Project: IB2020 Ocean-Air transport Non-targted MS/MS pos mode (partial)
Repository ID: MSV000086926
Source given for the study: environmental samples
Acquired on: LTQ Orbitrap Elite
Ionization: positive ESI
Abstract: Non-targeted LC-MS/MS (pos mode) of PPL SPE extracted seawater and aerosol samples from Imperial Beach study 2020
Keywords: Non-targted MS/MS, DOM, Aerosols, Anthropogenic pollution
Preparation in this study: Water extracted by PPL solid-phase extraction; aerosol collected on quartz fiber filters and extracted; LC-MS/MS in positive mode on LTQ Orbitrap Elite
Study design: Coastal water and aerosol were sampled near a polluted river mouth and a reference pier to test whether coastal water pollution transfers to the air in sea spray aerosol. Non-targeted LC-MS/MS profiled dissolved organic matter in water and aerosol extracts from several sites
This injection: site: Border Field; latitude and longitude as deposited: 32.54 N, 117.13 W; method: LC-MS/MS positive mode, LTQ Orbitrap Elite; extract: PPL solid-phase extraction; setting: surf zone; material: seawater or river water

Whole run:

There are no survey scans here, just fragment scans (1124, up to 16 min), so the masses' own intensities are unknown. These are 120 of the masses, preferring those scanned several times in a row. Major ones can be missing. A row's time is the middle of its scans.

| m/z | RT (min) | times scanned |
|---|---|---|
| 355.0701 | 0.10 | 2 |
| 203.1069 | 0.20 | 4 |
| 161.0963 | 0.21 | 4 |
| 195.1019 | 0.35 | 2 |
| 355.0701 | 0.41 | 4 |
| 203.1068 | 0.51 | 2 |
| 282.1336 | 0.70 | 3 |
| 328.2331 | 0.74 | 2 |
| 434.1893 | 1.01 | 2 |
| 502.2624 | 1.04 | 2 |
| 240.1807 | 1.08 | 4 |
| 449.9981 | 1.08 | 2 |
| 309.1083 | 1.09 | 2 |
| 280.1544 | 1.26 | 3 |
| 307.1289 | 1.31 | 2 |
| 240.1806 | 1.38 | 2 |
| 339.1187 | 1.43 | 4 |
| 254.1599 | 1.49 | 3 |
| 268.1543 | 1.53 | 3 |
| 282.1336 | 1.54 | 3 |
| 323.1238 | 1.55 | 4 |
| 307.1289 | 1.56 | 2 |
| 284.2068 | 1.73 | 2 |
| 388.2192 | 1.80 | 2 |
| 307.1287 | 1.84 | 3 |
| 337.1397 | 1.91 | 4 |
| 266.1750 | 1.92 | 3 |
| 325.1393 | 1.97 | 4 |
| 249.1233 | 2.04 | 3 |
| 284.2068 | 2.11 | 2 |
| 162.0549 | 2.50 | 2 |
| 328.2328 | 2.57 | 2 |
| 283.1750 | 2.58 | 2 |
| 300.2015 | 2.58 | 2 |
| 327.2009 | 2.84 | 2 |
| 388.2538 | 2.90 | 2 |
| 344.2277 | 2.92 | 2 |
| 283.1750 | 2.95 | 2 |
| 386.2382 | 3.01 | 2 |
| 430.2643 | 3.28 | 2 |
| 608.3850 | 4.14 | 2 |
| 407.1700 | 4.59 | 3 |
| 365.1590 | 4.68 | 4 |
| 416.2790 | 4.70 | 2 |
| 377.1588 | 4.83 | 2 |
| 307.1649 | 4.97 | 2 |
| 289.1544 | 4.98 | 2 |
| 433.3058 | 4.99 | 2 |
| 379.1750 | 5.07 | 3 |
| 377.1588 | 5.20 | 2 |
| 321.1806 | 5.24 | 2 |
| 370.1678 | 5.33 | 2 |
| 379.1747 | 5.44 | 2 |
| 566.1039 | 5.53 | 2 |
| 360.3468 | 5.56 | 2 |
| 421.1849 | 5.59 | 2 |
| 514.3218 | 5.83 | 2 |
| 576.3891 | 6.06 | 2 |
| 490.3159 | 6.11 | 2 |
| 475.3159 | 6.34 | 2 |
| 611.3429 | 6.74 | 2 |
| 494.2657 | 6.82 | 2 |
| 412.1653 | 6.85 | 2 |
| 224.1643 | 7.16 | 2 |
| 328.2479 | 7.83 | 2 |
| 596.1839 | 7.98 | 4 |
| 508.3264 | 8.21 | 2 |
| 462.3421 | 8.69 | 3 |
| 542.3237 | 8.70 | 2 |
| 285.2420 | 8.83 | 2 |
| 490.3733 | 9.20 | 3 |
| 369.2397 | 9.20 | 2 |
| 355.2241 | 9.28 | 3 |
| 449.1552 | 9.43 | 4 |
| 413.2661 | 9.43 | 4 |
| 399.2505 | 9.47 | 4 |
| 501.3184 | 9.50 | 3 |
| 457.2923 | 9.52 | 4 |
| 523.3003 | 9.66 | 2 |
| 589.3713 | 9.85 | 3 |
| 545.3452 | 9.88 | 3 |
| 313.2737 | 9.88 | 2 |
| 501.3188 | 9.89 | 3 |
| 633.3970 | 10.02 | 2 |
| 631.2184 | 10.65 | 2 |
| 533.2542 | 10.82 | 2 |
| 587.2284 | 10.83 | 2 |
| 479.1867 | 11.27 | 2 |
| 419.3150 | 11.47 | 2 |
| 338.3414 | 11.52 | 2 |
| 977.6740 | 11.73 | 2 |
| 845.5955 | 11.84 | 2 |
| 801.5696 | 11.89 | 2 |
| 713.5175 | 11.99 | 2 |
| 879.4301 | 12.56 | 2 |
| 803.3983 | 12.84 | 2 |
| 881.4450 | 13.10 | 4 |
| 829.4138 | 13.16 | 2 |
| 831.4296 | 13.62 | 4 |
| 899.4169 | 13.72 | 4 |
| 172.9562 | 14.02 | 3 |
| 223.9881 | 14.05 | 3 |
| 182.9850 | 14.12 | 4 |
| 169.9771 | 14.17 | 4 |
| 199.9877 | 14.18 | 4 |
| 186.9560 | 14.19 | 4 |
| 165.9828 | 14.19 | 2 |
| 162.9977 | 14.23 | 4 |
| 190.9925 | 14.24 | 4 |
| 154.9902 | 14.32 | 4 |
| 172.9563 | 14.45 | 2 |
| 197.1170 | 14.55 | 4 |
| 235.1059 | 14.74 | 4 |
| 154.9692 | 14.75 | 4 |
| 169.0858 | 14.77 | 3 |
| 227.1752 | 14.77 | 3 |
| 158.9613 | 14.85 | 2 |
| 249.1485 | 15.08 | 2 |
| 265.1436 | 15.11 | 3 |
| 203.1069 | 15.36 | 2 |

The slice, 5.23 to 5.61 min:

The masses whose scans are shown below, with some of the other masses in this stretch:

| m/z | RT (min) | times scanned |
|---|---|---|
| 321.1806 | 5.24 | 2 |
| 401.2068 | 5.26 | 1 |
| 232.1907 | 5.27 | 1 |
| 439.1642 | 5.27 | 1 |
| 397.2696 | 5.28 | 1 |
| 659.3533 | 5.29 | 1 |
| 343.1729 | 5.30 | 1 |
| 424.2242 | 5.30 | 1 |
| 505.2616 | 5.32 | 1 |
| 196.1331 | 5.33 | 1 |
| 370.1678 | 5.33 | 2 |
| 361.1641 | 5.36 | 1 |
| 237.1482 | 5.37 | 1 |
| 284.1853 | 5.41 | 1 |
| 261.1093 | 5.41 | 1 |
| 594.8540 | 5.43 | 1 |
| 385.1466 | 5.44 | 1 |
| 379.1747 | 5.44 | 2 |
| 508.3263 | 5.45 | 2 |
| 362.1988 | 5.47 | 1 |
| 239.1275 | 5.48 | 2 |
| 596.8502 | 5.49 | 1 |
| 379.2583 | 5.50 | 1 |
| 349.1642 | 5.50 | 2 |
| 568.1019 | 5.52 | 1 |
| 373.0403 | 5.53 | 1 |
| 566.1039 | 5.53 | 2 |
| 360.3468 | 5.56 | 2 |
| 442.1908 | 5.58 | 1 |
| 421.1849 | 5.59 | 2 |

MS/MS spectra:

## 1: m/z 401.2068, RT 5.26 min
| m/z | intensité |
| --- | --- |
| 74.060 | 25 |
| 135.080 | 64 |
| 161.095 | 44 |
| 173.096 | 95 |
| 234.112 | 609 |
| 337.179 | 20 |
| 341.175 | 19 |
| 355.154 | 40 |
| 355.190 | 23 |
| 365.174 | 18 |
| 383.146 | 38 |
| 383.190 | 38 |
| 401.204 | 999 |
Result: Ion C22H29N2O5+, likely [M+H]+ of C22H28N2O5; structure open. This scan alone may not settle the call. Estimated probability 0.82.
Assigned peaks: 74.060 = C3H8NO+ | 135.080 = C9H11O+ | 161.095 = C11H13O+ | 173.096 = C12H13O+ | 234.112 = C13H16NO3+ | 401.204 = precursor
Candidates for C22H28N2O5 [M+H]+, with the chance of each: CC(Cc1ccc(OCC2CNC(=O)O2)cc1)NCC(O)COc1ccccc1 (in silico), p=16% | other, p=84%

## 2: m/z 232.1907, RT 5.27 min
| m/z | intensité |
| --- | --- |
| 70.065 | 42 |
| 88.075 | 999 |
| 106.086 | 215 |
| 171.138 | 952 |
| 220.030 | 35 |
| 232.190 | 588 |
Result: Ion C12H26NO3+, likely [M+H]+ of C12H25NO3; structure open. Estimated probability 1.00. Class: Fatty Acyls.
Assigned peaks: 70.065 = C4H8N+ | 88.075 = C4H10NO+ | 106.086 = C4H12NO2+ | 171.138 = C10H19O2+ | 232.190 = precursor
Candidates for C12H25NO3 [M+H]+, with the chance of each: N,N-bis(2-hydroxyethyl)octanamide, CCCCCCCC(=O)N(CCO)CCO, p=41% | 2-(2-hydroxyethylamino)ethyl octanoate, CCCCCCCC(=O)OCCNCCO, p=20% | other, p=39%

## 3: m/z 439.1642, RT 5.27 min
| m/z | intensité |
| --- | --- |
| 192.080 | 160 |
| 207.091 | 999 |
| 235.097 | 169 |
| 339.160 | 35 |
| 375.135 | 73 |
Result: Elutes with scan 1, and together they fit one molecule, C22H28N2O5, as [M+H]+ there and [M+K]+ here. Without that clue: Tentatively CC(O)CCc1nc(Cl)c(CO)n1Cc1ccc(-c2ccccc2-c2nn[nH]n2)cc1 or a related isomer (C22H23ClN6O2, [M+H]+). Estimated probability 0.52.
Assigned peaks: 192.080 = C14H10N+ | 207.091 = C14H11N2+ | 235.097 = C14H11N4+
Candidates for C22H23ClN6O2 [M+H]+, with the chance of each: CC(O)CCc1nc(Cl)c(CO)n1Cc1ccc(-c2ccccc2-c2nn[nH]n2)cc1, p=41% | CCCC(O)c1nc(Cl)c(CO)n1Cc1ccc(-c2ccccc2-c2nn[nH]n2)cc1, p=6% | other, p=53%

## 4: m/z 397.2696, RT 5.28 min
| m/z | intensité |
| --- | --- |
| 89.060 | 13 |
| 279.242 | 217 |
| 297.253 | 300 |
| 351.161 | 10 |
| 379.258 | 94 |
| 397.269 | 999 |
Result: Best ion formula, uncertain: C21H37N2O5+. Estimated probability 0.57.
Assigned peaks: 279.242 = C17H31N2O+ | 297.253 = C17H33N2O2+ | 379.258 = C21H35N2O4+ | 397.269 = precursor

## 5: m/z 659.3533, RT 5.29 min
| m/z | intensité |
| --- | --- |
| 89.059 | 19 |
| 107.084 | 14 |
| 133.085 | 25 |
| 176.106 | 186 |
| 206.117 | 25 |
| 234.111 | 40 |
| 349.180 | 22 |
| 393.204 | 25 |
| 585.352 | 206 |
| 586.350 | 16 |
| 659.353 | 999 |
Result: Losses from the precursor: C2H2O3 to 585.352. Fragments with one fitting formula: 133.085 C6H13O3+, 89.059 C4H9O2+. Formula: undetermined. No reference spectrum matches.

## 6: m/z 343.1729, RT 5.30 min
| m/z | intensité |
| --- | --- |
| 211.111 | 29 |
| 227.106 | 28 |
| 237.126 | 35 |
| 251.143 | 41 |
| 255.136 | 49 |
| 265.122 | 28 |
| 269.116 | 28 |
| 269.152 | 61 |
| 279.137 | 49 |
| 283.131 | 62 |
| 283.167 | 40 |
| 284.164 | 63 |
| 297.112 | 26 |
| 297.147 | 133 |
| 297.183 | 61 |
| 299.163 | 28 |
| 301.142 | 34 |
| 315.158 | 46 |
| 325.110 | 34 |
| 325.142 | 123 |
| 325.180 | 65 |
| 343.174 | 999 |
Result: Probably not a sample metabolite as such: calcium adduct ion, CaC15H31N2O2S+. Estimated probability 0.63.

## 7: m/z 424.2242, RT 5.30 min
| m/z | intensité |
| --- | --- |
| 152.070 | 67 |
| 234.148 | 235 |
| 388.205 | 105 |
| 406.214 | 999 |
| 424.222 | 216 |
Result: Ion C23H35ClNO4+, likely [M+H]+ of C23H34ClNO4; structure open. Estimated probability 0.89.
Assigned peaks: 152.070 = C8H10NO2+ | 234.148 = C14H20NO2+ | 406.214 = C23H33ClNO3+ | 424.222 = precursor

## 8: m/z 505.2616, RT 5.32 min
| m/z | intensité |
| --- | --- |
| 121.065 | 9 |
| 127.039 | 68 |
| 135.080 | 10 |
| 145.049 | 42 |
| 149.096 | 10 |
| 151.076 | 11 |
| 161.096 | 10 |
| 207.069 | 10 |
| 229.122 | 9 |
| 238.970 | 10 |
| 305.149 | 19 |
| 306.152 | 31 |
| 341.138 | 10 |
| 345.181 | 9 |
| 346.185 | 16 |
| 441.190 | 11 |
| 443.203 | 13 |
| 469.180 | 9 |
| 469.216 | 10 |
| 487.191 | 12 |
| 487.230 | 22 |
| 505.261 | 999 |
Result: Best ion formula, uncertain: C22H42NaO11+. Another ion of the same compound would help confirm this.

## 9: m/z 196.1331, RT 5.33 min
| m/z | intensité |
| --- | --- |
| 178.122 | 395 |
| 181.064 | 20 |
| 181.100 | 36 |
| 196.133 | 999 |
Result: Ion formula C11H18NO2+; adduct and structure open. Estimated probability 1.00.
Assigned peaks: 178.122 = C11H16NO+ | 196.133 = precursor

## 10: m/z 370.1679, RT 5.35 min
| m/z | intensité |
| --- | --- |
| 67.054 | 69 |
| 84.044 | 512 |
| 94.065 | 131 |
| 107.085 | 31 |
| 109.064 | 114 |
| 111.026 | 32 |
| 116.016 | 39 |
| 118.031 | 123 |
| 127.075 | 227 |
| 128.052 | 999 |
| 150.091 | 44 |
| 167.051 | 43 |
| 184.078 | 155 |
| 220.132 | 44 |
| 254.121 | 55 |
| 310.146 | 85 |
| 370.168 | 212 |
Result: Ion C18H28NO5S+, likely [M+H]+ of C18H27NO5S; structure open. Estimated probability 0.84.
Assigned peaks: 67.054 = C5H7+ | 84.044 = C4H6NO+ | 94.065 = C6H8N+ | 109.064 = C7H9O+ | 118.031 = C4H8NOS+ | 127.075 = C7H11O2+ | 128.052 = C6H10NS+ | 150.091 = C9H12NO+ | 167.051 = C9H11OS+ | 184.078 = C9H14NOS+ | 220.132 = C13H18NO2+ | 254.121 = C13H20NO2S+ | 310.146 = C16H24NO3S+ | 370.168 = precursor

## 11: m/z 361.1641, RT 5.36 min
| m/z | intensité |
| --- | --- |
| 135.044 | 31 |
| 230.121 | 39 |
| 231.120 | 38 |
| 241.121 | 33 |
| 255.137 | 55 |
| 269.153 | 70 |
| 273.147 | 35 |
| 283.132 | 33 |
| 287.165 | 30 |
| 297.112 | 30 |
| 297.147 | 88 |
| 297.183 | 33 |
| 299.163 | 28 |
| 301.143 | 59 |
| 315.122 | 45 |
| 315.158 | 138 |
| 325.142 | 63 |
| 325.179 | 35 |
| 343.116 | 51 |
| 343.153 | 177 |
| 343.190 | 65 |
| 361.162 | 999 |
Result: Ion formula C20H25O6+; adduct and structure open. Estimated probability 0.99.
Assigned peaks: 135.044 = C8H7O2+ | 241.121 = C16H17O2+ | 255.137 = C17H19O2+ | 269.153 = C18H21O2+ | 273.147 = C17H21O3+ | 283.132 = C18H19O3+ | 297.112 = C18H17O4+ | 297.147 = C19H21O3+ | 299.163 = C19H23O3+ | 301.143 = C18H21O4+ | 315.122 = C18H19O5+ | 315.158 = C19H23O4+ | 325.142 = C20H21O4+ | 343.153 = C20H23O5+ | 361.162 = precursor

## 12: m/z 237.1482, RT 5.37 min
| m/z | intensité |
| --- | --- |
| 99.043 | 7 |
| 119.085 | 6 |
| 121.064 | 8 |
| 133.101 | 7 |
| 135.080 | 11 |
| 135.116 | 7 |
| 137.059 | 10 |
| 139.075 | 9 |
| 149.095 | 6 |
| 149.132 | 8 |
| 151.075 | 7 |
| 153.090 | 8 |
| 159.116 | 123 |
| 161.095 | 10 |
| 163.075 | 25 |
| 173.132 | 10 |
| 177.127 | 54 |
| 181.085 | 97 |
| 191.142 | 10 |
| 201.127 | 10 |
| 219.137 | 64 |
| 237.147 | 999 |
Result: Ion formula C14H21O3+; adduct and structure open. Estimated probability 1.00.
Assigned peaks: 99.043 = C5H7O2+ | 119.085 = C9H11+ | 121.064 = C8H9O+ | 133.101 = C10H13+ | 135.080 = C9H11O+ | 135.116 = C10H15+ | 137.059 = C8H9O2+ | 139.075 = C8H11O2+ | 149.095 = C10H13O+ | 149.132 = C11H17+ | 151.075 = C9H11O2+ | 153.090 = C9H13O2+ | 159.116 = C12H15+ | 161.095 = C11H13O+ | 163.075 = C10H11O2+ | 173.132 = C13H17+ | 177.127 = C12H17O+ | 181.085 = C10H13O3+ | 191.142 = C13H19O+ | 201.127 = C14H17O+ | 219.137 = C14H19O2+ | 237.147 = precursor

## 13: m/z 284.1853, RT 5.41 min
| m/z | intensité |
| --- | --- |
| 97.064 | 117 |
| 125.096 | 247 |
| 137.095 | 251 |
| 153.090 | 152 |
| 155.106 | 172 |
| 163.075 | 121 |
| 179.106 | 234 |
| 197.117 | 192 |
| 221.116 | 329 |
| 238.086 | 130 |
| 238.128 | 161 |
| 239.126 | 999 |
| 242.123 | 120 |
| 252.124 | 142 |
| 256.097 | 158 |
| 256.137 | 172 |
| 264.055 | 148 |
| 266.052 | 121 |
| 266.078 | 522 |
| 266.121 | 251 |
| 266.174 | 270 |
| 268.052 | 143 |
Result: Ion formula C15H26NO4+; adduct and structure open. Estimated probability 0.99.
Assigned peaks: 97.064 = C6H9O+ | 125.096 = C8H13O+ | 137.095 = C9H13O+ | 153.090 = C9H13O2+ | 155.106 = C9H15O2+ | 179.106 = C11H15O2+ | 197.117 = C11H17O3+ | 221.116 = C13H17O3+ | 239.126 = C13H19O4+ | 266.174 = C15H24NO3+

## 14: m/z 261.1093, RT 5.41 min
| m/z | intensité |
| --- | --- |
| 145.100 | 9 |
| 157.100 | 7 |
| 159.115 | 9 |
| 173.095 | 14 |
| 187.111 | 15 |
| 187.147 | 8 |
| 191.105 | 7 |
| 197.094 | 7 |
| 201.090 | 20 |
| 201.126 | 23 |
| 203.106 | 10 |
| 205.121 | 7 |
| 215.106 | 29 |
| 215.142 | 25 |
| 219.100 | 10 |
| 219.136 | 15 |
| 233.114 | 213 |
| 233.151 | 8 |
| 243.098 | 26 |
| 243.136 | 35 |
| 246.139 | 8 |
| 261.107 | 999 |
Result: Ion C13H18NaO4+, likely [M+Na]+ of C13H18O4; structure open. Another ion of the same compound would help confirm this. Estimated probability 0.89.
Assigned peaks: 145.100 = C11H13+ | 159.115 = C12H15+ | 173.095 = C12H13O+ | 187.111 = C13H15O+ | 201.090 = C13H13O2+ | 203.106 = C13H15O2+ | 233.114 = C12H18NaO3+ | 243.098 = C13H16NaO3+ | 261.107 = precursor

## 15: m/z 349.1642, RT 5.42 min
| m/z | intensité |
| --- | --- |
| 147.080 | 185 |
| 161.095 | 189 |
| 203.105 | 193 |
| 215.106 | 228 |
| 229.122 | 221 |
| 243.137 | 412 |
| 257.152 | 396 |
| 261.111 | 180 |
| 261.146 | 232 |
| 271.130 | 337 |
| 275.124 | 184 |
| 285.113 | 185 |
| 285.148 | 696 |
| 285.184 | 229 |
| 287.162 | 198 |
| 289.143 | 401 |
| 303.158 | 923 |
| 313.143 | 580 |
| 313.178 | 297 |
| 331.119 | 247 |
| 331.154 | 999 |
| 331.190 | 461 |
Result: Ion C19H25O6+, likely [M+H]+ of C19H24O6; structure open. Estimated probability 0.94.
Assigned peaks: 147.080 = C10H11O+ | 161.095 = C11H13O+ | 203.105 = C13H15O2+ | 215.106 = C14H15O2+ | 229.122 = C15H17O2+ | 243.137 = C16H19O2+ | 257.152 = C17H21O2+ | 261.111 = C15H17O4+ | 285.148 = C18H21O3+ | 289.143 = C17H21O4+ | 303.158 = C18H23O4+ | 313.143 = C19H21O4+

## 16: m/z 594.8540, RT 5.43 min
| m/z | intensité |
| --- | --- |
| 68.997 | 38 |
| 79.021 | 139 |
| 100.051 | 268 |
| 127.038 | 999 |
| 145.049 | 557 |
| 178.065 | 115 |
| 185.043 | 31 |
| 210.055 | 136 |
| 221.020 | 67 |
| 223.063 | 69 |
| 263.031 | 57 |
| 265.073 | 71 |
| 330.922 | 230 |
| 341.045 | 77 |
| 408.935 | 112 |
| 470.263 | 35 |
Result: Fragments with one fitting formula: 145.049 C6H9O4+, 127.038 C6H7O3+. Formula: undetermined. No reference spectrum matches.

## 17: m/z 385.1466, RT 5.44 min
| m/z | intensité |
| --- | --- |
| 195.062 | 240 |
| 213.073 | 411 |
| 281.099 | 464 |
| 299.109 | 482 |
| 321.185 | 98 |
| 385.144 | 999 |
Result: Likely CC(O)CC(=O)OC(C)CC(=O)OC(C)CC(=O)OC(C)CC(=O)O (C16H26O9, [M+Na]+). Estimated probability 0.78. Class: Carboxylic acids and derivatives.
Assigned peaks: 195.062 = C8H12NaO4+ | 213.073 = C8H14NaO5+ | 281.099 = C12H18NaO6+ | 299.109 = C12H20NaO7+ | 385.144 = precursor
Candidates for C16H26O9 [M+Na]+, with the chance of each: CC(O)CC(=O)OC(C)CC(=O)OC(C)CC(=O)OC(C)CC(=O)O, p=78% | other, p=22%

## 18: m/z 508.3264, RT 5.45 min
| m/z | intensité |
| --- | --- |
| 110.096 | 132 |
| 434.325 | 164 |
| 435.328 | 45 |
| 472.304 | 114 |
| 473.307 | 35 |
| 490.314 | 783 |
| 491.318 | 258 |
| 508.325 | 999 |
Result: Ion C28H46NO7+, likely [M+H]+ of C28H45NO7; structure open. Estimated probability 0.82.
Assigned peaks: 110.096 = C7H12N+ | 434.325 = C26H44NO4+ | 472.304 = C28H42NO5+ | 490.314 = C28H44NO6+ | 508.325 = precursor

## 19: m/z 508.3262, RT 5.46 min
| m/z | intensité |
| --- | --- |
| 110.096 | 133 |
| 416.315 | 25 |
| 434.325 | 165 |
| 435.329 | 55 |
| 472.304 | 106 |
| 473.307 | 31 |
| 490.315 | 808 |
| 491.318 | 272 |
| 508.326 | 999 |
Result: Ion C28H46NO7+, likely [M+H]+ of C28H45NO7; structure open. Estimated probability 0.82.
Assigned peaks: 110.096 = C7H12N+ | 434.325 = C26H44NO4+ | 472.304 = C28H42NO5+ | 490.315 = C28H44NO6+ | 508.326 = precursor

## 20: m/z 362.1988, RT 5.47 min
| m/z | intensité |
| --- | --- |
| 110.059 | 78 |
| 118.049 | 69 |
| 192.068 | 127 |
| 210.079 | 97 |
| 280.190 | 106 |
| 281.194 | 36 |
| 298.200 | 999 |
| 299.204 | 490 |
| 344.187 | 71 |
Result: Best ion formula, uncertain: C17H32NO5S+. This scan alone may not settle the call. Estimated probability 0.79.
Assigned peaks: 110.059 = C6H8NO+ | 118.049 = C4H8NO3+ | 192.068 = C7H14NO3S+ | 210.079 = C7H16NO4S+ | 280.190 = C16H26NO3+ | 298.200 = C16H28NO4+ | 344.187 = C17H30NO4S+

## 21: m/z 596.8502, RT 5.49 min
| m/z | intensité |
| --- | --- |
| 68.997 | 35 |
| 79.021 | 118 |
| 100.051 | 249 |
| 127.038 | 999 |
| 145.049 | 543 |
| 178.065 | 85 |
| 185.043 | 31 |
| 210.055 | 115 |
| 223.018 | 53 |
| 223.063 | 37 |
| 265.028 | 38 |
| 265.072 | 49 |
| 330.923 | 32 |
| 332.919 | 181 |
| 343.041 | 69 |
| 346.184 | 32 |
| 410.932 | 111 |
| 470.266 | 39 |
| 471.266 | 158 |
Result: Fragments with one fitting formula: 145.049 C6H9O4+, 127.038 C6H7O3+. Formula: undetermined. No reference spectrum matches.

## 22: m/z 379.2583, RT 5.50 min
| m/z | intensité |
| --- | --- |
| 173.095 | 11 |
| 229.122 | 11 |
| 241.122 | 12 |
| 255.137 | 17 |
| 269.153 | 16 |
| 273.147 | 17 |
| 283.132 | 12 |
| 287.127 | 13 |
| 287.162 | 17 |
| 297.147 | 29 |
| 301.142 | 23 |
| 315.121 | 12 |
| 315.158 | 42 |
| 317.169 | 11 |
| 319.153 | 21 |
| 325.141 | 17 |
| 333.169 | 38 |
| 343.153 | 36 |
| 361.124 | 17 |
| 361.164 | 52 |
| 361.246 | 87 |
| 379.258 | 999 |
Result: Losses from the precursor: H2O to 361.246. Fragments with one fitting formula: 173.095 C12H13O+. Formula: undetermined. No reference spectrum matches.

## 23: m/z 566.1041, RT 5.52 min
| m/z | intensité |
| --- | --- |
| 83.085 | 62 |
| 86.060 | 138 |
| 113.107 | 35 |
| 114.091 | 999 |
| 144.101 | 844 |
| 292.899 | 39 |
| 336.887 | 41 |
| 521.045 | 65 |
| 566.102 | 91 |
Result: Fragments with one fitting formula: 144.101 C7H14NO2+, 114.091 C6H12NO+, 86.060 C4H8NO+, 83.085 C6H11+. Ranked ion formulas (unconfirmed): C26H20N3O12+, score 0.08. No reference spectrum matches.

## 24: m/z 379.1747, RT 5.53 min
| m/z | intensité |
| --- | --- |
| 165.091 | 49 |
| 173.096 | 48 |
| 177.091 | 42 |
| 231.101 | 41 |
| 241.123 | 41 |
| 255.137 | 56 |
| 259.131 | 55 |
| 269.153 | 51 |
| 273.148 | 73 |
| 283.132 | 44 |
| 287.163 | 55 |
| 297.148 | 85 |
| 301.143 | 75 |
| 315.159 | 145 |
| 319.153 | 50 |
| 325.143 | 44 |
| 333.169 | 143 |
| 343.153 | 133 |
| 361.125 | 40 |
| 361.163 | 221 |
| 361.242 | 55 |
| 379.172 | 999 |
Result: Ion C20H27O7+, likely [M+H]+ of C20H26O7; structure open. Estimated probability 0.93.
Assigned peaks: 165.091 = C10H13O2+ | 173.096 = C12H13O+ | 177.091 = C11H13O2+ | 231.101 = C14H15O3+ | 255.137 = C17H19O2+ | 269.153 = C18H21O2+ | 273.148 = C17H21O3+ | 283.132 = C18H19O3+ | 287.163 = C18H23O3+ | 297.148 = C19H21O3+ | 301.143 = C18H21O4+ | 315.159 = C19H23O4+ | 319.153 = C18H23O5+ | 333.169 = C19H25O5+ | 343.153 = C20H23O5+ | 361.163 = C20H25O6+ | 379.172 = precursor

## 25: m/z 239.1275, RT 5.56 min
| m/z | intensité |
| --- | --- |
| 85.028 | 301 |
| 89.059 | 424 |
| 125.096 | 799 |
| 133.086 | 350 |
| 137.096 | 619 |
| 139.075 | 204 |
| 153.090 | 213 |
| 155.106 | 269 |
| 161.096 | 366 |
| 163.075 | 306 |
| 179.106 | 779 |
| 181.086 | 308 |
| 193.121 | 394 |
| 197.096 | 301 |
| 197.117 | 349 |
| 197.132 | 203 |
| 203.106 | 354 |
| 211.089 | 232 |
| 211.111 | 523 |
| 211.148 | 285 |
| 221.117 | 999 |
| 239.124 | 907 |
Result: Comes out with scan 14, and together they fit one molecule, C13H18O4, as [M+Na]+ there and [M+H]+ here. So this ion is probably C13H19O4+.
Assigned peaks: 85.028 = C4H5O2+ | 89.059 = C4H9O2+ | 125.096 = C8H13O+ | 133.086 = C6H13O3+ | 137.096 = C9H13O+ | 139.075 = C8H11O2+ | 153.090 = C9H13O2+ | 155.106 = C9H15O2+ | 161.096 = C11H13O+ | 163.075 = C10H11O2+ | 179.106 = C11H15O2+ | 181.086 = C10H13O3+ | 193.121 = C12H17O2+ | 197.117 = C11H17O3+ | 203.106 = C13H15O2+ | 221.117 = C13H17O3+ | 239.124 = precursor

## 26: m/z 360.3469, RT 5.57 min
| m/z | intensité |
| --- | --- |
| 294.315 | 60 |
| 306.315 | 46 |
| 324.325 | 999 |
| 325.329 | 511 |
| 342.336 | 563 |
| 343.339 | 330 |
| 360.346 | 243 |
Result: Ion C21H46NO3+, likely [M+H]+ of C21H45NO3; structure open. Estimated probability 0.99.
Assigned peaks: 294.315 = C20H40N+ | 306.315 = C21H40N+ | 324.325 = C21H42NO+ | 342.336 = C21H44NO2+ | 360.346 = precursor

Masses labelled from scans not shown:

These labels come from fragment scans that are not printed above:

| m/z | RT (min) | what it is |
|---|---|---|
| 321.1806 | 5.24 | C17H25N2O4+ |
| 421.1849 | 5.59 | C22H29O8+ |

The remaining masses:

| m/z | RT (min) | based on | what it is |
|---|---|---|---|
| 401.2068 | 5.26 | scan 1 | probably C22H28N2O5 [M+H]+ |
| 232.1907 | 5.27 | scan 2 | probably C12H25NO3 [M+H]+ |
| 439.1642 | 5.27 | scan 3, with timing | tentatively CC(O)CCc1nc(Cl)c(CO)n1Cc1ccc(-c2ccccc2-c2nn[nH]n2)cc1 or an isomer, C22H23ClN6O2 [M+H]+, though it may just be [M+K]+ of the molecule that gives 401.2068 (C22H28N2O5) |
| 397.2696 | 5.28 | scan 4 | tentatively C21H37N2O5+ |
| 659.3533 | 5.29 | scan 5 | unassigned |
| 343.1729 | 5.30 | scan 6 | probably a calcium adduct ion |
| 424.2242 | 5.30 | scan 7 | probably C23H34ClNO4 [M+H]+ |
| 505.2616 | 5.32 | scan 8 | tentatively C22H42NaO11+ |
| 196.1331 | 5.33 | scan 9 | C11H18NO2+ |
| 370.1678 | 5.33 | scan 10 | probably C18H27NO5S [M+H]+ |
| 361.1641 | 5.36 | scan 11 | C20H25O6+ |
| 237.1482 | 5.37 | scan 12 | C14H21O3+ |
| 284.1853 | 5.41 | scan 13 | C15H26NO4+ |
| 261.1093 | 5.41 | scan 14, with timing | probably [M+Na]+ of the molecule that gives 239.1275 (C13H18O4) |
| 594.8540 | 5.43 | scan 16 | unassigned |
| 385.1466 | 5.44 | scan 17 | likely CC(O)CC(=O)OC(C)CC(=O)OC(C)CC(=O)OC(C)CC(=O)O, C16H26O9 [M+Na]+ |
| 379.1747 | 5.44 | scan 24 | probably C20H26O7 [M+H]+ |
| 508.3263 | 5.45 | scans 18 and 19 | probably C28H45NO7 [M+H]+ |
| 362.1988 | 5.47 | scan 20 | tentatively C17H32NO5S+ |
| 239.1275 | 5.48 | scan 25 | probably C13H18O4 [M+H]+ |
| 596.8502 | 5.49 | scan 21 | unassigned |
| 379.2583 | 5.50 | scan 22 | unassigned |
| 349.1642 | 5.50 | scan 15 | probably C19H24O6 [M+H]+ |
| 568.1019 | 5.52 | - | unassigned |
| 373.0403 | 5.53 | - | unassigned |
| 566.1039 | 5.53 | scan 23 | unassigned |
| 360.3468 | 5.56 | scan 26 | probably C21H45NO3 [M+H]+ |
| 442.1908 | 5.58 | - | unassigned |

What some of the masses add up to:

- At 5.48 min, 2 masses probably come from one molecule, C13H18O4: 239.1275 [M+H]+ and 261.1093 [M+Na]+.